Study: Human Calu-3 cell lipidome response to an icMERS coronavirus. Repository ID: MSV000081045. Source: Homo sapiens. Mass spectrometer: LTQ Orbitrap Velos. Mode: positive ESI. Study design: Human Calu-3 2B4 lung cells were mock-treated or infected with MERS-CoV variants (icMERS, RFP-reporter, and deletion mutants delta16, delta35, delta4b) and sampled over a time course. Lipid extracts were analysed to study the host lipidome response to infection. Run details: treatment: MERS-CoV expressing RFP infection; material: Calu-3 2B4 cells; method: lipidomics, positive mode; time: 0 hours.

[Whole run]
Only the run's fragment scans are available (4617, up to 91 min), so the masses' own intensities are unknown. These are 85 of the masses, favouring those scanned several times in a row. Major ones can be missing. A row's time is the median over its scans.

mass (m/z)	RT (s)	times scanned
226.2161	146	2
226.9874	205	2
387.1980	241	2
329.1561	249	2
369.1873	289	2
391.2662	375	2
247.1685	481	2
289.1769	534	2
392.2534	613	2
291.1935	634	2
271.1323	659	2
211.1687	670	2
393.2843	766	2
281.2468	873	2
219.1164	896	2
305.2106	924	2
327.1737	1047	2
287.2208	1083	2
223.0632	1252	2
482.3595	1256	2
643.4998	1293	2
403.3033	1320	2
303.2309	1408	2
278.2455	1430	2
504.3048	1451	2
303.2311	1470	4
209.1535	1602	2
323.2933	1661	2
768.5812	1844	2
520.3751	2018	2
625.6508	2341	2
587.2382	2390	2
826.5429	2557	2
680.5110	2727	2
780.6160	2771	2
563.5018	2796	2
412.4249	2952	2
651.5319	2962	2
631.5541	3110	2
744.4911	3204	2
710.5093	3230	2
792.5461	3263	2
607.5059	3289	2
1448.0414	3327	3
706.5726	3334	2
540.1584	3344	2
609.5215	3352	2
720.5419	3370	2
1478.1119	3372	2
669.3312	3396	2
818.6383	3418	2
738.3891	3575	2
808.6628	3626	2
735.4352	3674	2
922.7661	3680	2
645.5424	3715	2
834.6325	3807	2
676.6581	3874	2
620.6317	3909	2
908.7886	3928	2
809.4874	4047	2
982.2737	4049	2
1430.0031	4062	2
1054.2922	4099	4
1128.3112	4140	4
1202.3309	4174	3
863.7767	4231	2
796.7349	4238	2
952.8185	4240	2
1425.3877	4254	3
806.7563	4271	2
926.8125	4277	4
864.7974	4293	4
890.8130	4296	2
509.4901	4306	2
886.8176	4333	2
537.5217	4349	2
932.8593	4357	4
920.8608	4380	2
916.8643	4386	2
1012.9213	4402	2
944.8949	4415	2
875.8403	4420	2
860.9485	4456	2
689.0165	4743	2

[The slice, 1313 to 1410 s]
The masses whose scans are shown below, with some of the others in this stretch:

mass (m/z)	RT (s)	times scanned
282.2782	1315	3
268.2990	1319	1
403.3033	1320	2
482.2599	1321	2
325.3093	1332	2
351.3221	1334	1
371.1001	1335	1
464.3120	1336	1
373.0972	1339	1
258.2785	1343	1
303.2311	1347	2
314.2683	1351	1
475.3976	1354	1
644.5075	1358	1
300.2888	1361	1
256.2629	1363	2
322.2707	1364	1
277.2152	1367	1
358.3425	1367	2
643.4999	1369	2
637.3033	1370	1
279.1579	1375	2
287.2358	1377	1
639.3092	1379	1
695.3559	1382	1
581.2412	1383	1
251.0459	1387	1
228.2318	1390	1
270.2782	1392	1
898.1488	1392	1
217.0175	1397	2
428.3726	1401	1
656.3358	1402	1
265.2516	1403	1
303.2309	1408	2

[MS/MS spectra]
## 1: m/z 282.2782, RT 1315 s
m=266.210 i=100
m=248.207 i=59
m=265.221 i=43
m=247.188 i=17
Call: Ion formula probably C18H36NO+. Some main peaks are unassigned, so the spectrum may be mixed.

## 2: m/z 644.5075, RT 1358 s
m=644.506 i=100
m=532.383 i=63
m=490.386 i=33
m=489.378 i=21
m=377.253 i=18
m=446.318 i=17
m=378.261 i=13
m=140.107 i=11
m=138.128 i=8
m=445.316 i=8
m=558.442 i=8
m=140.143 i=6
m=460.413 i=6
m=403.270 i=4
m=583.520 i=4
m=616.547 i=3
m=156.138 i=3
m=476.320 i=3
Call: Formula candidates: C36H70NO8+ 0.65. If C36H70NO8+: fragment formulas: 532.383 C28H54NO8+, 489.378 C27H53O7+, 476.320 C24H46NO8+, 445.316 C24H45O7+, 403.270 C21H39O7+, 377.253 C19H37O7+, 156.138 C9H18NO+, 140.143 C9H18N+, 140.107 C8H14NO+, 138.128 C9H16N+.

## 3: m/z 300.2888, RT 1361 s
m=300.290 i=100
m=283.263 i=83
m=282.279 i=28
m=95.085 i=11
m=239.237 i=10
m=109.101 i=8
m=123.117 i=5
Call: [M+H]+ of C18H37NO2; probably Palmitoylethanolamide, CCCCCCCCCCCCCCCC(=O)NCCO or a near isomer. Likely class: Organonitrogen compounds.
Peak assignments: 95.085 C7H11+; 109.101 C8H13+; 123.117 C9H15+; 239.237 C16H31O+ (C2H7NO lost); 282.279 C18H36NO+ (H2O lost); 283.263 C18H35O2+ (NH3 lost); 300.290 precursor

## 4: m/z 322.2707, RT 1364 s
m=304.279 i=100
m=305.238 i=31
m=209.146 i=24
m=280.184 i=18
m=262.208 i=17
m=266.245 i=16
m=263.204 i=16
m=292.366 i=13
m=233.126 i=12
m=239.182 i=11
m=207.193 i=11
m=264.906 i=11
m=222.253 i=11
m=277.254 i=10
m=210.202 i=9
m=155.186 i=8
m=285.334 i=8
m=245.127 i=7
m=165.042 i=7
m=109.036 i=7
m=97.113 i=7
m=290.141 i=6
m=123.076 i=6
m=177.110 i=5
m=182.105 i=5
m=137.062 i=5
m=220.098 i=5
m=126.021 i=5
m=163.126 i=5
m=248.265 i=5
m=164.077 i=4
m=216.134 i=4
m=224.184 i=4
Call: Comes out with scan 3, and together they fit one molecule, C18H37NO2, as [M+H]+ there and [M+Na]+ here. So this ion is probably C18H37NNaO2+.

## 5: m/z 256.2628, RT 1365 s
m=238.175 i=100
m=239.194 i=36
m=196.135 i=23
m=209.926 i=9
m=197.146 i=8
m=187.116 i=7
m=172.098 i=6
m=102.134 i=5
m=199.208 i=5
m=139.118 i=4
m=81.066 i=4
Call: Ion formula probably C16H34NO+. Some main peaks are unassigned, so the spectrum may be mixed.

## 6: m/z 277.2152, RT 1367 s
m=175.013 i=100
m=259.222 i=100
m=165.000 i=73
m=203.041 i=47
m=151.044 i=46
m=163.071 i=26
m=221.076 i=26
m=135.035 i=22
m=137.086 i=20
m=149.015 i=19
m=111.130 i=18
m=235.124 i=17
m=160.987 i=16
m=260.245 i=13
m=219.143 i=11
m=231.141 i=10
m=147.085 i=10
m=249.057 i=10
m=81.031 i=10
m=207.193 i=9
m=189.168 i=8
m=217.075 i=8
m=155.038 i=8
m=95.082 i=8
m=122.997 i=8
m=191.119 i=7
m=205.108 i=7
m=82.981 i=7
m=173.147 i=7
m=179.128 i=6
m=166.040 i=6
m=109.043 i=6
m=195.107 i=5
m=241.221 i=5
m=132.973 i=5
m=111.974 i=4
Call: The ion is C18H29O2+. A better scan would help confirm this. Some main peaks are unassigned, so the spectrum may be mixed.

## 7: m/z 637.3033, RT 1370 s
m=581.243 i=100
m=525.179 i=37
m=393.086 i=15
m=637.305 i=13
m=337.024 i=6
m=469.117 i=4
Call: Ion formula probably C33H51O8P2+. Another ion of the same compound would help confirm this.
Peak assignments: 337.024 C11H15O8P2+; 393.086 C15H23O8P2+; 469.117 C21H27O8P2+ (C12H24 lost); 525.179 C25H35O8P2+ (C8H16 lost); 581.243 C29H43O8P2+ (C4H8 lost); 637.305 precursor

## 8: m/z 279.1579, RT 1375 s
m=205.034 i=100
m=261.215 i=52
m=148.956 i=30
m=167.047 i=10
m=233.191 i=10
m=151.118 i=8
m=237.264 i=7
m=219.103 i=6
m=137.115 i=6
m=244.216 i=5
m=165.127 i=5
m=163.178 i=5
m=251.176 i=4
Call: The ion is C16H23O4+. A better scan would help confirm this. Some main peaks are unassigned, so the spectrum may be mixed.

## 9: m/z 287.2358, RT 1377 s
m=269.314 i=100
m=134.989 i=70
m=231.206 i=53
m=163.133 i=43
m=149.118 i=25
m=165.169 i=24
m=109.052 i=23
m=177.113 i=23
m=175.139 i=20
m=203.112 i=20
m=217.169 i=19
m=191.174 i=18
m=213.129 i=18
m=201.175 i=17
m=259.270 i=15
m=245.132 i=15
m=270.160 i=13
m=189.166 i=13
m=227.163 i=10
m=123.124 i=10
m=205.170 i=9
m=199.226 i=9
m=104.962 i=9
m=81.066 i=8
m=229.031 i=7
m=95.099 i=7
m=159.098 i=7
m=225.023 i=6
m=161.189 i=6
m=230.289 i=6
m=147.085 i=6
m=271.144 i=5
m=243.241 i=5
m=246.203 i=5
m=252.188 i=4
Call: Not annotated.

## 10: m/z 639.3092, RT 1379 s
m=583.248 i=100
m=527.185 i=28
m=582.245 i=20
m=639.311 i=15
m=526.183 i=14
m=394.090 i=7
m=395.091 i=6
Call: Precursor loses C4H8 to 583.248.

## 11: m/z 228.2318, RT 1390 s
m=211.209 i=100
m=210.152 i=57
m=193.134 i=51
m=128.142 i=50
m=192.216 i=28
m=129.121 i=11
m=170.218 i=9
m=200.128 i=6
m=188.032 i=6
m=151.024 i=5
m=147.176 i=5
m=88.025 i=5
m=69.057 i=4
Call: Ion formula probably C14H30NO+. A better scan would help confirm this. Some main peaks are unassigned, so the spectrum may be mixed.

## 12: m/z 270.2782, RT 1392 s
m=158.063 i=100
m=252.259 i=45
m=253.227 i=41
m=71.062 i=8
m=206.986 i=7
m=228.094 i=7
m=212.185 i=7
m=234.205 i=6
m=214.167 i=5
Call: Ion formula probably C17H36NO+. Some main peaks are unassigned, so the spectrum may be mixed.

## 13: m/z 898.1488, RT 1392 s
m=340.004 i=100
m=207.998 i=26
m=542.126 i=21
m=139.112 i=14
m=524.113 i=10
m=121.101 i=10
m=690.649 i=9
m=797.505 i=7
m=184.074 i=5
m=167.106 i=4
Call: By mass alone: 139.112 C9H15O+, 121.101 C9H13+.

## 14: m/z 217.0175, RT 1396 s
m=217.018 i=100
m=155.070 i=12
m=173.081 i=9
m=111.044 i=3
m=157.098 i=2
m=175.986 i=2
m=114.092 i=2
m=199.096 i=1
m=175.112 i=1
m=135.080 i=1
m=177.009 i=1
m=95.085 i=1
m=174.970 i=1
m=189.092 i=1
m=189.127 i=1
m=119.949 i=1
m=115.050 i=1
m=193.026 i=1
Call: Unassigned.

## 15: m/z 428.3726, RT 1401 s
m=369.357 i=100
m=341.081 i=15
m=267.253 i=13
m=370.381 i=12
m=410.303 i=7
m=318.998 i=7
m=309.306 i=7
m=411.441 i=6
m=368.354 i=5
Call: Ion formula probably C25H50NO4+.

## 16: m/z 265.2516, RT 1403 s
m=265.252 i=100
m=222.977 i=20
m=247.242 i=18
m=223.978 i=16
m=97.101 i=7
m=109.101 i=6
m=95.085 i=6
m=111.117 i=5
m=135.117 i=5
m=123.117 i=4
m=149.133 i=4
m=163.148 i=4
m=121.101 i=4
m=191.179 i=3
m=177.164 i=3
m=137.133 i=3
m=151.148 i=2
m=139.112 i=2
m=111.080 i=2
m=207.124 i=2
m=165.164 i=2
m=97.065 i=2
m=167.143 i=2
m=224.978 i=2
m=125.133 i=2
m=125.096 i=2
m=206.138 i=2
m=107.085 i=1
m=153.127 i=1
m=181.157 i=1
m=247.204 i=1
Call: The ion is C18H33O+. Likely class: Fatty Acyls.
Peak assignments: 95.085 C7H11+ (C11H22O lost); 97.065 C6H9O+ (C12H24 lost); 97.101 C7H13+ (C11H20O lost); 107.085 C8H11+ (C10H22O lost); 109.101 C8H13+ (C10H20O lost); 111.080 C7H11O+ (C11H22 lost); 111.117 C8H15+ (C10H18O lost); 121.101 C9H13+ (C9H20O lost); 123.117 C9H15+ (C9H18O lost); 125.096 C8H13O+ (C10H20 lost); 125.133 C9H17+ (C9H16O lost); 135.117 C10H15+ (C8H18O lost); 137.133 C10H17+ (C8H16O lost); 139.112 C9H15O+ (C9H18 lost); 149.133 C11H17+ (C7H16O lost); 151.148 C11H19+ (C7H14O lost); 153.127 C10H17O+ (C8H16 lost); 163.148 C12H19+ (C6H14O lost); 165.164 C12H21+ (C6H12O lost); 167.143 C11H19O+ (C7H14 lost); 177.164 C13H21+ (C5H12O lost); 191.179 C14H23+ (C4H10O lost); 247.242 C18H31+ (H2O lost); 265.252 precursor

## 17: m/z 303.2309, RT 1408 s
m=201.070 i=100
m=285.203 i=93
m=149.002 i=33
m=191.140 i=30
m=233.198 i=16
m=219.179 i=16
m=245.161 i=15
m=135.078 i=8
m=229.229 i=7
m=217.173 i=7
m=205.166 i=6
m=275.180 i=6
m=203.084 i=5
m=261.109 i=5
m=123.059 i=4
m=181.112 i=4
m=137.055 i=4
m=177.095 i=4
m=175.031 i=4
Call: The ion is C20H31O2+. A better scan would help confirm this. Some main peaks are unassigned, so the spectrum may be mixed.

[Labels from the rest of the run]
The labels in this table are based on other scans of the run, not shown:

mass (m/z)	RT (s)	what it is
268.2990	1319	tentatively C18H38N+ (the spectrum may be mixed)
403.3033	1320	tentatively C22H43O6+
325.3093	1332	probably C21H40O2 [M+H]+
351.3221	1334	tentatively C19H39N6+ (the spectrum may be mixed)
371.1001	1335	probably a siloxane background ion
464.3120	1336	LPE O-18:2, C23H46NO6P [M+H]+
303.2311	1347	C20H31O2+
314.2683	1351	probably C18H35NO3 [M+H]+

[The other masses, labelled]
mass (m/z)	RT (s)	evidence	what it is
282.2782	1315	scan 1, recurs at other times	tentatively C18H36NO+ (the spectrum may be mixed) (perhaps background, or a peak's tail)
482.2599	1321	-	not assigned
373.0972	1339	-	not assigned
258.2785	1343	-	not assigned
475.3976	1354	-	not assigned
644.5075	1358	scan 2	not assigned
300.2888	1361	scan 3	likely Palmitoylethanolamide or an isomer, C18H37NO2 [M+H]+
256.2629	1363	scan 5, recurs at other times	tentatively C16H34NO+ (the spectrum may be mixed) (perhaps background, or a peak's tail)
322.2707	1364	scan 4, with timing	probably [M+Na]+ of the molecule that gives 300.2888 (likely Palmitoylethanolamide or an isomer)
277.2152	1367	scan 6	probably C18H29O2+ (the spectrum may be mixed)
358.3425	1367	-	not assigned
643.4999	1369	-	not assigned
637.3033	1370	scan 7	tentatively C33H51O8P2+
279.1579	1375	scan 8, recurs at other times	probably C16H23O4+ (the spectrum may be mixed) (perhaps background, or a peak's tail)
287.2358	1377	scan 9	not assigned
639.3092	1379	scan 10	not assigned
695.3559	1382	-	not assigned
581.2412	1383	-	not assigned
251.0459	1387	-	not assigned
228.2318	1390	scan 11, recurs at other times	tentatively C14H30NO+ (the spectrum may be mixed) (perhaps background, or a peak's tail)
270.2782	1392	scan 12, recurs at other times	tentatively C17H36NO+ (the spectrum may be mixed) (perhaps background, or a peak's tail)
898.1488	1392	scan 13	not assigned
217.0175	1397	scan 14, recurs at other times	not assigned (perhaps background, or a peak's tail)
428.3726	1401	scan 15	tentatively C25H50NO4+
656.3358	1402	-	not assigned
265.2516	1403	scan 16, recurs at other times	C18H33O+ (perhaps background, or a peak's tail)
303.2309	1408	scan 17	probably C20H31O2+ (the spectrum may be mixed)

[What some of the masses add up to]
- At 1361 s, 2 masses probably come from one molecule, likely Palmitoylethanolamide or an isomer (C18H37NO2): 300.2888 [M+H]+ and 322.2707 [M+Na]+.